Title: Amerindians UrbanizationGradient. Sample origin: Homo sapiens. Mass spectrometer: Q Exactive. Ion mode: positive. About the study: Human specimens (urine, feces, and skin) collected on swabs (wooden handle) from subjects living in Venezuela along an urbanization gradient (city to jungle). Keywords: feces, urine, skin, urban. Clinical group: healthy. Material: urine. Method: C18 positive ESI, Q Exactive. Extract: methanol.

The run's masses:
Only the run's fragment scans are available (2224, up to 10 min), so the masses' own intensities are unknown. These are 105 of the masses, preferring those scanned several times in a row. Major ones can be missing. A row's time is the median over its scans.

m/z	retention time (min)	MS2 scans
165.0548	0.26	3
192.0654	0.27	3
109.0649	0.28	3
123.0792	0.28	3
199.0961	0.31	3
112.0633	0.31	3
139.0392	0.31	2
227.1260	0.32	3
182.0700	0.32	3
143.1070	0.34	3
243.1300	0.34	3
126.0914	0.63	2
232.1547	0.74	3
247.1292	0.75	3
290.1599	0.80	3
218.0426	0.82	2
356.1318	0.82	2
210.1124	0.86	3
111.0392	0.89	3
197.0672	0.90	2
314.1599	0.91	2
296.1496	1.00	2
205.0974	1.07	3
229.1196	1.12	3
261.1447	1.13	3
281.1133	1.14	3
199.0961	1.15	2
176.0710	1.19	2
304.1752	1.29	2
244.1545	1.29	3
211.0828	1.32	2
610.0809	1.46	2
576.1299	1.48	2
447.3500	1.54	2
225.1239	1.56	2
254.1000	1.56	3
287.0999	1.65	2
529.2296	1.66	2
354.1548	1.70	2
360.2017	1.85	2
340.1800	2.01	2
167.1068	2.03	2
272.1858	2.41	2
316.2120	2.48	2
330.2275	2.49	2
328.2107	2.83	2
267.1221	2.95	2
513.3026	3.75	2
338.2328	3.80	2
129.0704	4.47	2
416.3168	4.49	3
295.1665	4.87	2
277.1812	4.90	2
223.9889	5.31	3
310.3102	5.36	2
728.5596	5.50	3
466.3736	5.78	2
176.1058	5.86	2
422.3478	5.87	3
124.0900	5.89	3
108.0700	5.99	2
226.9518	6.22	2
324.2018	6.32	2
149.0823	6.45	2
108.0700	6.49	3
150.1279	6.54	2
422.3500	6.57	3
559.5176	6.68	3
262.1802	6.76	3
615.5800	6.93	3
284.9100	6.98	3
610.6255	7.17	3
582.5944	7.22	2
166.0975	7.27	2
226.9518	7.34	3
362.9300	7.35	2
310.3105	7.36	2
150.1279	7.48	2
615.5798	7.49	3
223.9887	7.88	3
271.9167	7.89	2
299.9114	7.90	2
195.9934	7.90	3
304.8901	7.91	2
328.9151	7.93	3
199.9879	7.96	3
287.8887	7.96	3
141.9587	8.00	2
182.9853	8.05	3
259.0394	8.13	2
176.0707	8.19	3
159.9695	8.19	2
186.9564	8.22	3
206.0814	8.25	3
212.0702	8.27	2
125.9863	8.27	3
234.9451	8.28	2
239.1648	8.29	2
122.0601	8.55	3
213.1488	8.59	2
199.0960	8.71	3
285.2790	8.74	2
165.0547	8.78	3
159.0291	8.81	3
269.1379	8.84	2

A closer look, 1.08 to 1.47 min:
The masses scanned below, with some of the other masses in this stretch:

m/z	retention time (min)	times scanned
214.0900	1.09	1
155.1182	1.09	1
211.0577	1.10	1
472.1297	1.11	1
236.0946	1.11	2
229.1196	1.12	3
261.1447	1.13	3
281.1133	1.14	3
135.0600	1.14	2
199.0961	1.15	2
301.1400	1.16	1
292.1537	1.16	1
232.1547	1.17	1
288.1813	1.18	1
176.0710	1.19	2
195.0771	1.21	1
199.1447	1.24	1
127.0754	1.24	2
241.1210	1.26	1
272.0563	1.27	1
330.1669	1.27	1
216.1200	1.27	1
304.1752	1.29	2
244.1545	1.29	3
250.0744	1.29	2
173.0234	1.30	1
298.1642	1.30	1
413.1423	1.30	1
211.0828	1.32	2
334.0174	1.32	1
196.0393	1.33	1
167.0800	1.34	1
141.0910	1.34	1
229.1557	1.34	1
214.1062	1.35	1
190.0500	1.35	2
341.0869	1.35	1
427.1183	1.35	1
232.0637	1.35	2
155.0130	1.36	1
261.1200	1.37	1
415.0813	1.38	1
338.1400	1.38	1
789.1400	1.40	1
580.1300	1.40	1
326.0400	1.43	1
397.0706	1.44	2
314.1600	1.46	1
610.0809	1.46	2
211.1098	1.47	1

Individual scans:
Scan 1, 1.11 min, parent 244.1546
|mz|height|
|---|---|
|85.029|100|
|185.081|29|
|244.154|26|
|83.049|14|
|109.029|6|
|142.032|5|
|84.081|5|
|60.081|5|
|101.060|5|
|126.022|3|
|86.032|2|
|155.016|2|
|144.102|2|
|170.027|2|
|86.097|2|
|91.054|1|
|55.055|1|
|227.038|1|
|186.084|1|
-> C12H22NO4, seen as [M]+: CAR 5:1.
Fragment ions:
244.154 C12H22NO4+ precursor
185.081 C9H13O4+ (C3H9N lost)
144.102 C7H14NO2+
101.060 C5H9O2+
85.029 C4H5O2+
83.049 C5H7O+
60.081 C3H10N+

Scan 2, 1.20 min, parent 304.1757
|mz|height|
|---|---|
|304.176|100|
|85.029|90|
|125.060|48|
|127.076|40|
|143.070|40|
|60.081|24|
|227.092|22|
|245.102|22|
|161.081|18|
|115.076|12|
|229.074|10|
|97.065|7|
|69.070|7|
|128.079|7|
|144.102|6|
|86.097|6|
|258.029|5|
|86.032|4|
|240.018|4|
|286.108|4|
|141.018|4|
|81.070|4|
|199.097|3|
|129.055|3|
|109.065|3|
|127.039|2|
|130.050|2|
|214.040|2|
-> Level 3: CAR 7:1;O2 | C14H25NO6 | [M+H]+. Only the carbons, unsaturation and extra oxygens of the chain are known.
Fragment ions:
304.176 C14H26NO6+ precursor
245.102 C11H17O6+ (C3H9N lost)
227.092 C11H15O5+
161.081 C7H13O4+
144.102 C7H14NO2+
143.070 C7H11O3+
141.018 C6H5O4+
127.076 C7H11O2+
125.060 C7H9O2+
115.076 C6H11O2+
97.065 C6H9O+
86.097 C5H12N+
85.029 C4H5O2+
69.070 C5H9+
60.081 C3H10N+

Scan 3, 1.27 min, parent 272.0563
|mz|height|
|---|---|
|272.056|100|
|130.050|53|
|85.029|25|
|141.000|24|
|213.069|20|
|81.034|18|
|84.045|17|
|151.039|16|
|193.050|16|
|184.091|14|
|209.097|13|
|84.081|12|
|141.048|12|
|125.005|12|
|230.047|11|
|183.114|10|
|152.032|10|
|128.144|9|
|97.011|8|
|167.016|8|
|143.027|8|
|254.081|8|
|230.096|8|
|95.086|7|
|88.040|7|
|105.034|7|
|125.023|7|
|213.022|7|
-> Likely formula C9H15NO5S ([M+Na]+, ion C9H15NNaO5S+). Likely class: Carboxylic acids and derivatives. This ion alone may not settle the call.
Fragment ions:
272.056 C9H15NNaO5S+ precursor
230.047 C7H13NNaO4S+ (C2H2O lost)
213.022 C9H9O4S+
167.016 C8H7O2S+
152.032 C5H7NNaO3+
151.039 C8H7O3+
141.000 C6H5O2S+
130.050 C5H8NO3+
125.023 C6H5O3+
125.005 C6H5OS+
105.034 C7H5O+
97.011 C5H5S+
95.086 C7H11+
88.040 C3H6NO2+
85.029 C4H5O2+
84.081 C5H10N+
84.045 C4H6NO+
81.034 C5H5O+

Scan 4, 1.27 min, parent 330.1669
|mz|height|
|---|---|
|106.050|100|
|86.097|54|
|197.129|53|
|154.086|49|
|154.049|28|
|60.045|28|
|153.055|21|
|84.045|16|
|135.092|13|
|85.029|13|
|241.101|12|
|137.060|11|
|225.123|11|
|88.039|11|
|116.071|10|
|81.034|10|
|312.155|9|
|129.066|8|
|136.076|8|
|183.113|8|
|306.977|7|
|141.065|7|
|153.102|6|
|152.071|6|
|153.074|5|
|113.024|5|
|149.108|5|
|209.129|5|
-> Composition C14H24N3O6+; not identified further.
Fragment ions:
312.155 C14H22N3O5+ (H2O lost)
225.123 C11H17N2O3+
209.129 C11H17N2O2+
197.129 C10H17N2O2+
183.113 C9H15N2O2+
154.086 C8H12NO2+
154.049 C7H8NO3+
153.102 C8H13N2O+
153.055 C8H9O3+
152.071 C8H10NO2+
149.108 C9H13N2+
141.065 C6H9N2O2+
137.060 C8H9O2+
136.076 C8H10NO+
135.092 C8H11N2+
129.066 C5H9N2O2+
116.071 C5H10NO2+
113.024 C5H5O3+
106.050 C3H8NO3+
88.039 C3H6NO2+
86.097 C5H12N+
85.029 C4H5O2+
84.045 C4H6NO+
81.034 C5H5O+
60.045 C2H6NO+

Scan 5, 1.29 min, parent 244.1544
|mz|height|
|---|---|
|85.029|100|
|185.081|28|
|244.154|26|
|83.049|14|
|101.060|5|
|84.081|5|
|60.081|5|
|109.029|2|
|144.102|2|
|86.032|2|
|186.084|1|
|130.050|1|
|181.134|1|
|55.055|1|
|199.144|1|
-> Composition C12H22NO4+; not identified further.
Fragment ions:
244.154 C12H22NO4+ precursor
185.081 C9H13O4+ (C3H9N lost)
101.060 C5H9O2+
85.029 C4H5O2+
84.081 C5H10N+
83.049 C5H7O+
60.081 C3H10N+

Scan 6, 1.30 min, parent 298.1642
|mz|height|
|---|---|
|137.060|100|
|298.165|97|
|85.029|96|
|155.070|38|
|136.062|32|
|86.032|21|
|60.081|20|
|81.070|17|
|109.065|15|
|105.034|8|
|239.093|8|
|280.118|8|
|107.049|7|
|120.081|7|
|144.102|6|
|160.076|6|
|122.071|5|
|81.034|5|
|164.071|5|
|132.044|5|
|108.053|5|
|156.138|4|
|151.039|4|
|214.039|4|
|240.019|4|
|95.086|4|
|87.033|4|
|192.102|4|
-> Likely formula C15H23NO5 ([M+H]+, ion C15H24NO5+).
Fragment ions:
298.165 C15H24NO5+ precursor
164.071 C9H10NO2+
160.076 C10H10NO+
156.138 C9H18NO+
155.070 C8H11O3+
151.039 C8H7O3+
144.102 C7H14NO2+
137.060 C8H9O2+
132.044 C8H6NO+
120.081 C8H10N+
109.065 C7H9O+
107.049 C7H7O+
105.034 C7H5O+
85.029 C4H5O2+
81.070 C6H9+
81.034 C5H5O+
60.081 C3H10N+

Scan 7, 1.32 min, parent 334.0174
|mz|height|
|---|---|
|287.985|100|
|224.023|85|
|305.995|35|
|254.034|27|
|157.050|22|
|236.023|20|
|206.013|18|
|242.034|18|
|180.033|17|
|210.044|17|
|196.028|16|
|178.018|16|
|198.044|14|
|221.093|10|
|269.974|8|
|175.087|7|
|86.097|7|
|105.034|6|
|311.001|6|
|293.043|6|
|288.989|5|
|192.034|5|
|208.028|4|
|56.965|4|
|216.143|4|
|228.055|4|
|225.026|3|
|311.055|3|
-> Likely calcium adduct ion: CaC12H12N3O4S+.

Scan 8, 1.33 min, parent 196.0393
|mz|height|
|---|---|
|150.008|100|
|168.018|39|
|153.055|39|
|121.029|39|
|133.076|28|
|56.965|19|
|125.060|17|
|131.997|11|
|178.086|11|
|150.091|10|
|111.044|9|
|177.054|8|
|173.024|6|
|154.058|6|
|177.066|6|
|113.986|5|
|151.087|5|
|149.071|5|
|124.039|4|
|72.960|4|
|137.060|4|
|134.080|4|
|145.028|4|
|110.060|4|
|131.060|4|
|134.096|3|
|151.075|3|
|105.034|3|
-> Likely calcium adduct ion: CaC6H10N3O2+.

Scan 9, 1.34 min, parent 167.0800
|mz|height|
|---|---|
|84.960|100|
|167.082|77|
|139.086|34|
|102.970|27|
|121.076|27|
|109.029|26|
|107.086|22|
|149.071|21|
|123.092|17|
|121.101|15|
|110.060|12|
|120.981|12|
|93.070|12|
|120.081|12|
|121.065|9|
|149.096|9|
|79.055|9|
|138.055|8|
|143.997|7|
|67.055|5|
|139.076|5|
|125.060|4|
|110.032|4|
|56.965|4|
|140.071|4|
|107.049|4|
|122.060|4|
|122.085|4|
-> Likely formula C8H10N2O2 ([M+H]+, ion C8H11N2O2+).

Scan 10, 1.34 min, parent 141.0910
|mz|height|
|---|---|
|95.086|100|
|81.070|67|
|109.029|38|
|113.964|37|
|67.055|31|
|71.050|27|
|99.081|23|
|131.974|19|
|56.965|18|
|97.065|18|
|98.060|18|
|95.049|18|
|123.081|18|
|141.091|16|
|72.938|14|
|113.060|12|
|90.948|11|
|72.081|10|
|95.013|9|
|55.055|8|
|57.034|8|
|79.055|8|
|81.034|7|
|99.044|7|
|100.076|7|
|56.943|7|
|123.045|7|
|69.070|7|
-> Composition C8H13O2+; not identified further.
Fragment ions:
141.091 C8H13O2+ precursor
123.081 C8H11O+ (H2O lost)
113.060 C6H9O2+ (C2H4 lost)
99.081 C6H11O+ (C2H2O lost)
99.044 C5H7O2+ (C3H6 lost)
97.065 C6H9O+ (C2H4O lost)
95.086 C7H11+ (CH2O2 lost)
95.049 C6H7O+ (C2H6O lost)
81.070 C6H9+ (C2H4O2 lost)
81.034 C5H5O+ (C3H8O lost)
79.055 C6H7+ (C2H6O2 lost)
71.050 C4H7O+ (C4H6O lost)
69.070 C5H9+ (C3H4O2 lost)
67.055 C5H7+ (C3H6O2 lost)
57.034 C3H5O+ (C5H8O lost)
55.055 C4H7+ (C4H6O2 lost)

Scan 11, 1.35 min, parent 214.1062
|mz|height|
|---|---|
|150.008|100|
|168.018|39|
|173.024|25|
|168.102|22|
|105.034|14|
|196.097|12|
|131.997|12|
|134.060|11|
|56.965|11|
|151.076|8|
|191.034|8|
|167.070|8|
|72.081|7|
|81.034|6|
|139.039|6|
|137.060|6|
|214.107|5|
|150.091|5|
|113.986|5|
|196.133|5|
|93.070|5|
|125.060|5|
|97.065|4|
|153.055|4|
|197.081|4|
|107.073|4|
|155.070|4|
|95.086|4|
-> Composition C10H16NO4+; not identified further. This scan alone may not settle the call. Some main peaks are unassigned, so the spectrum may be mixed.

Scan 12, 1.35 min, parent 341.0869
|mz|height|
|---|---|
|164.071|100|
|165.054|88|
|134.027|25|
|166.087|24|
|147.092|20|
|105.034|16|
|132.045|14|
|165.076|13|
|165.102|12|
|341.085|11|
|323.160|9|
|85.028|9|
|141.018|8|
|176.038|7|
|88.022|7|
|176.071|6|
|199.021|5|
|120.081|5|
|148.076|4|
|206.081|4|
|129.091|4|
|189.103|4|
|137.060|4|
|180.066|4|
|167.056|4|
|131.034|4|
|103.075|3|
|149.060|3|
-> Losses from the precursor: C6H8O6 to 165.054. Small ions: 147.092 C9H11N2+, 85.028 C4H5O2+. No formula scored well. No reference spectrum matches.

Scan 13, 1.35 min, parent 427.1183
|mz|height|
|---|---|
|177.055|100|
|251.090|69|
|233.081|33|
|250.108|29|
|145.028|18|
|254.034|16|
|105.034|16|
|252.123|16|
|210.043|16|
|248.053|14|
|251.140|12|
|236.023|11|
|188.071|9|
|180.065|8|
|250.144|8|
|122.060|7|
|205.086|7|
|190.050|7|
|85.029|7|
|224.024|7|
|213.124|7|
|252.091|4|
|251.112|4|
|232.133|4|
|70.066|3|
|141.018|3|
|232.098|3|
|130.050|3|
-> Small ions: 122.060 C7H8NO+, 85.029 C4H5O2+. Tentative formulas, best first: C18H23N2O8S+, score 0.17. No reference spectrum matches.

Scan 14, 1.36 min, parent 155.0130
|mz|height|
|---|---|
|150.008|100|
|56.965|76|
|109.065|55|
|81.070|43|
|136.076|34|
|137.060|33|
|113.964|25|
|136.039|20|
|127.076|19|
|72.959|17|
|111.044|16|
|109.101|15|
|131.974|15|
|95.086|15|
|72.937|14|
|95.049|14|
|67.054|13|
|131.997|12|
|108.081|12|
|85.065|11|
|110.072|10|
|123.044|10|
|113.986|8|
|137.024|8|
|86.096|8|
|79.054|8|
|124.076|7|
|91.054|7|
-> No formula scored well. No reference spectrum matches.

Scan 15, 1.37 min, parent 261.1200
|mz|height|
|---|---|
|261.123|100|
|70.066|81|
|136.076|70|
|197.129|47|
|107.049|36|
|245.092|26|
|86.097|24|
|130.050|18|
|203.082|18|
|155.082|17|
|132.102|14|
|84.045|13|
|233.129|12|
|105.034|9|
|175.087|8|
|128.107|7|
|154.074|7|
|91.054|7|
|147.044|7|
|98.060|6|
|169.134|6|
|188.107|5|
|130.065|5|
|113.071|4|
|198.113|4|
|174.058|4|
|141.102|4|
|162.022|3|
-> Small ions: 130.050 C5H8NO3+, 113.071 C5H9N2O+, 91.054 C7H7+, 86.097 C5H12N+, 84.045 C4H6NO+, 70.066 C4H8N+. Commonly read as 86.097 (leucine or isoleucine immonium), 84.045 (glutamate or glutamine fragment), 70.066 (proline immonium), though other structures fit. No formula scored well. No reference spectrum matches.

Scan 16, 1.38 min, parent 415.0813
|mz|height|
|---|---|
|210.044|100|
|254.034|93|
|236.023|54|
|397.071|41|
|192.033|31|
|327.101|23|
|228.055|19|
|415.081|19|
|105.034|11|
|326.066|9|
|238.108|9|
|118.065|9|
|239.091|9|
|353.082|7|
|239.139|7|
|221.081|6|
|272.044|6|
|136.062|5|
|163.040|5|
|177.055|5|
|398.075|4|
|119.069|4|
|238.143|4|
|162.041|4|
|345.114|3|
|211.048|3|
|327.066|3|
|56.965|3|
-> Losses from the precursor: H2O to 397.071. Tentative formulas, best first: C16H19N2O9S+, score 0.69. The first would be C16H18N2O9S as [M+H]+. Assuming C16H19N2O9S+: assigned product ions: 397.071 C16H17N2O8S+, 353.082 C15H17N2O6S+, 327.101 C14H19N2O5S+, 272.044 C7H14NO8S+, 254.034 C7H12NO7S+, 239.091 C12H15O5+, 238.108 C12H16NO4+, 236.023 C7H10NO6S+, 228.055 C6H14NO6S+, 221.081 C12H13O4+, 210.044 C6H12NO5S+, 192.033 C6H10NO4S+, 177.055 C10H9O3+, 163.040 C9H7O3+, 118.065 C8H8N+, 105.034 C7H5O+. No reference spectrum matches.

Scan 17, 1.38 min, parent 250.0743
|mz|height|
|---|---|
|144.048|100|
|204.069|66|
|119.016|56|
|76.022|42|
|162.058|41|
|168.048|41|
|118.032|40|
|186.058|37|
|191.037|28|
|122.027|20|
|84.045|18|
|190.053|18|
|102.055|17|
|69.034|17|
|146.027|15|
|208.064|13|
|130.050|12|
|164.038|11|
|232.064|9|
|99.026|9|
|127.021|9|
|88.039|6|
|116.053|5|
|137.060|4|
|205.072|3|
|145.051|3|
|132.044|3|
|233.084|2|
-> Appears at about the same time as scan 3, and together they fit one molecule, C9H15NO5S, as [M+Na]+ there and [M+H]+ here. That would make the ion C9H16NO5S+.
Possible structures for C9H15NO5S [M+H]+ (probability):
CC(=O)NC(CSCC(C)C(=O)O)C(=O)O: 35%
3-[(2R)-2-acetamido-2-carboxyethyl]sulfanylbutanoic acid, CC(=O)NC(CSC(C)CC(=O)O)C(=O)O: 26%
none of these: 39%
Fragment ions:
232.064 C9H14NO4S+ (H2O lost)
208.064 C7H14NO4S+ (C2H2O lost)
204.069 C8H14NO3S+ (CH2O2 lost)
191.037 C7H11O4S+ (C2H5NO lost)
190.053 C7H12NO3S+ (C2H4O2 lost)
186.058 C8H12NO2S+ (CH2O2 + H2O lost)
168.048 C8H10NOS+
164.038 C5H10NO3S+ (C4H6O2 lost)
162.058 C6H12NO2S+ (C3H4O3 lost)
146.027 C5H8NO2S+
144.048 C6H10NOS+
137.060 C8H9O2+
130.050 C5H8NO3+
127.021 C6H7OS+
122.027 C3H8NO2S+
119.016 C4H7O2S+
118.032 C4H8NOS+
116.053 C5H10NS+
102.055 C4H8NO2+
99.026 C5H7S+
88.039 C3H6NO2+
84.045 C4H6NO+
76.022 C2H6NS+
69.034 C4H5O+

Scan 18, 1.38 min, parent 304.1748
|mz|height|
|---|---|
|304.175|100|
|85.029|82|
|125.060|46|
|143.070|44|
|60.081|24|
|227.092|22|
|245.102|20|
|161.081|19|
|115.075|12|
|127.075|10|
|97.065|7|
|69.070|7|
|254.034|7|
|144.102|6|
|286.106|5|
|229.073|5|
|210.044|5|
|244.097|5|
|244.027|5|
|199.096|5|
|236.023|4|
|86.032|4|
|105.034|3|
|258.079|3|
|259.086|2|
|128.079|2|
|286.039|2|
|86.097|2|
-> Fragments are those of a acylcarnitine. Mass fits CAR 7:1;O2, C14H25NO6, as [M+H]+. Only the carbons, unsaturation and extra oxygens of the chain are known.
Fragment ions:
304.175 C14H26NO6+ precursor
245.102 C11H17O6+ (C3H9N lost)
227.092 C11H15O5+
199.096 C10H15O4+
161.081 C7H13O4+
144.102 C7H14NO2+
143.070 C7H11O3+
127.075 C7H11O2+
125.060 C7H9O2+
115.075 C6H11O2+
105.034 C7H5O+
97.065 C6H9O+
85.029 C4H5O2+
69.070 C5H9+
60.081 C3H10N+

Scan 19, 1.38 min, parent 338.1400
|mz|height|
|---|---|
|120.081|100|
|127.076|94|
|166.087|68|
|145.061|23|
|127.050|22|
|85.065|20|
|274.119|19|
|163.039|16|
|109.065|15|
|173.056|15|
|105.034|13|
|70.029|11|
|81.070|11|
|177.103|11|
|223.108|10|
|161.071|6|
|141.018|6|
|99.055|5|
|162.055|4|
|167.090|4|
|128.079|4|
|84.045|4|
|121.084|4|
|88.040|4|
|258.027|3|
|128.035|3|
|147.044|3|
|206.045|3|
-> Small ions: 173.056 C6H9N2O4+, 145.061 C5H9N2O3+, 127.050 C5H7N2O2+, 120.081 C8H10N+, 85.065 C5H9O+, 81.070 C6H9+, 70.029 C3H4NO+. Commonly read as 120.081 (phenylalanine immonium), though other structures fit. No formula scored well. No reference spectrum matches.

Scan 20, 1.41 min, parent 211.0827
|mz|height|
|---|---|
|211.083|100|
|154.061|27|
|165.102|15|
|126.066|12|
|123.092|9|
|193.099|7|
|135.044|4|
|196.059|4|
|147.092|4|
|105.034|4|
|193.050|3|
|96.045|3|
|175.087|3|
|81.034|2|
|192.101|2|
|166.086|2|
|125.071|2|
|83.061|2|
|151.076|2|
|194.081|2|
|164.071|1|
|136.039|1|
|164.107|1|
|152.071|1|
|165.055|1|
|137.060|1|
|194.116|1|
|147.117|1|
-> Likely formula C8H10N4O3 ([M+H]+, ion C8H11N4O3+).
Possible structures for C8H10N4O3 [M+H]+ (probability):
1,3,7-trimethyluric acid, Cn1c(=O)c2c(nc(O)n2C)n(C)c1=O: 10%
1,7,9-trimethyl-3H-purine-2,6,8-trione, Cn1c(=O)[nH]c2c(c1=O)n(C)c(=O)n2C: 6%
1,3,9-trimethyluric acid, Cn1c(=O)c2[nH]c(=O)n(C)c2n(C)c1=O: 5%
none of these: 79%
Fragment ions:
211.083 C8H11N4O3+ precursor
196.059 C7H8N4O3+•
154.061 C6H8N3O2+ (C2H3NO lost)
136.039 C7H6NO2+ (CH5N3O lost)
126.066 C5H8N3O+ (C3H3NO2 lost)
125.071 C6H9N2O+ (C2H2N2O2 lost)
123.092 C7H11N2+ (CN2O3 lost)
96.045 C5H6NO+
83.061 C4H7N2+
81.034 C5H5O+

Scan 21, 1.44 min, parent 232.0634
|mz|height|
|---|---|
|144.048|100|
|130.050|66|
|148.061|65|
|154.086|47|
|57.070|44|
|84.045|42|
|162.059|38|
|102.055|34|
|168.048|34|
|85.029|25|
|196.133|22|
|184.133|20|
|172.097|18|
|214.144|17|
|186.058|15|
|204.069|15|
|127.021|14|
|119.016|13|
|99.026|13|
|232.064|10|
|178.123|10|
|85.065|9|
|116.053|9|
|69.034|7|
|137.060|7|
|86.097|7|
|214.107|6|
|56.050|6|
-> Composition C9H14NO4S+; not identified further.
Fragment ions:
232.064 C9H14NO4S+ precursor
204.069 C8H14NO3S+ (CO lost)
186.058 C8H12NO2S+ (CH2O2 lost)
172.097 C8H14NO3+ (COS lost)
168.048 C8H10NOS+ (CH2O2 + H2O lost)
162.059 C6H12NO2S+ (C3H2O2 lost)
154.086 C8H12NO2+ (CH2O2S lost)
148.061 C5H10NO4+ (C4H4S lost)
144.048 C6H10NOS+ (C3H4O3 lost)
137.060 C8H9O2+ (CH5NO2S lost)
130.050 C5H8NO3+
127.021 C6H7OS+
119.016 C4H7O2S+
116.053 C5H10NS+
102.055 C4H8NO2+
99.026 C5H7S+
86.097 C5H12N+
85.065 C5H9O+
85.029 C4H5O2+
84.045 C4H6NO+
69.034 C4H5O+
57.070 C4H9+
56.050 C3H6N+

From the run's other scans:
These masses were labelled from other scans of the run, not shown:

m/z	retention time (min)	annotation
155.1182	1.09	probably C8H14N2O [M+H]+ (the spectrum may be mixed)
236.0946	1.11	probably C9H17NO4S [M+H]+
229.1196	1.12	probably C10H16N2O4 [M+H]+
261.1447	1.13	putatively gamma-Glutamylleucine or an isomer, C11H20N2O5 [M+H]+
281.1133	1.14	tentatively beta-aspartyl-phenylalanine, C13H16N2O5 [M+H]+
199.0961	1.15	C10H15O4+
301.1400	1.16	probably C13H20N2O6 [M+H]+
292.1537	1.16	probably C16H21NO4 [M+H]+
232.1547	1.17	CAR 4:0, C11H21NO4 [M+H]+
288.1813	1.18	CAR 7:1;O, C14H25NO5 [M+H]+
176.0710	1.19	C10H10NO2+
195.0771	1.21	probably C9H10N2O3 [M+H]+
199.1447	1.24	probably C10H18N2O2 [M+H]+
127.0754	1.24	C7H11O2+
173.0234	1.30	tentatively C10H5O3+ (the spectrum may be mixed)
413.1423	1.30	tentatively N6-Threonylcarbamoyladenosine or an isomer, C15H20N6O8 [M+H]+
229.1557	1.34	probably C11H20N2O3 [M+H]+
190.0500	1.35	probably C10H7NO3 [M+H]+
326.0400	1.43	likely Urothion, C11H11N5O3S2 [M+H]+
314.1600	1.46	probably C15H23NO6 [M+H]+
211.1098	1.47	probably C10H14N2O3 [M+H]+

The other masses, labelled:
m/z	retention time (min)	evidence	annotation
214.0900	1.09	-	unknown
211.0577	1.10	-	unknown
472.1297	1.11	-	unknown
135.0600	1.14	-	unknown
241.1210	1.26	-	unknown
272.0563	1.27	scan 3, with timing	probably [M+Na]+ of the molecule that gives 250.0744 (C9H15NO5S)
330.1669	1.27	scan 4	C14H24N3O6+
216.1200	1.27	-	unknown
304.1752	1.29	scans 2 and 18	CAR 7:1;O2, C14H25NO6 [M+H]+
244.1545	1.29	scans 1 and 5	putatively CAR 5:1, C12H22NO4 [M]+
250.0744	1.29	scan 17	probably C9H15NO5S [M+H]+
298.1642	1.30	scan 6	probably C15H23NO5 [M+H]+
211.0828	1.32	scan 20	probably C8H10N4O3 [M+H]+
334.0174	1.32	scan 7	probably a calcium adduct ion
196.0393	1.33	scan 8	probably a calcium adduct ion
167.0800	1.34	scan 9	probably C8H10N2O2 [M+H]+
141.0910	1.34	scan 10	C8H13O2+
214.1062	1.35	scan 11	probably C10H16NO4+ (the spectrum may be mixed)
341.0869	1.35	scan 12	unknown
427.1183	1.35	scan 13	unknown
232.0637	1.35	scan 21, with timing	probably [M+H-H2O]+ of the molecule that gives 250.0744 (C9H15NO5S)
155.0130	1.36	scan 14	unknown
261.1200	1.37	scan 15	unknown
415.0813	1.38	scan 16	unknown
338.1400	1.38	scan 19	unknown
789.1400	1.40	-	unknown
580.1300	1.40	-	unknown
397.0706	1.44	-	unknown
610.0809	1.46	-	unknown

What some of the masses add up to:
- At 1.29 min, 3 masses probably come from one molecule, C9H15NO5S: 250.0744 [M+H]+, 272.0563 [M+Na]+ and 232.0637 [M+H-H2O]+.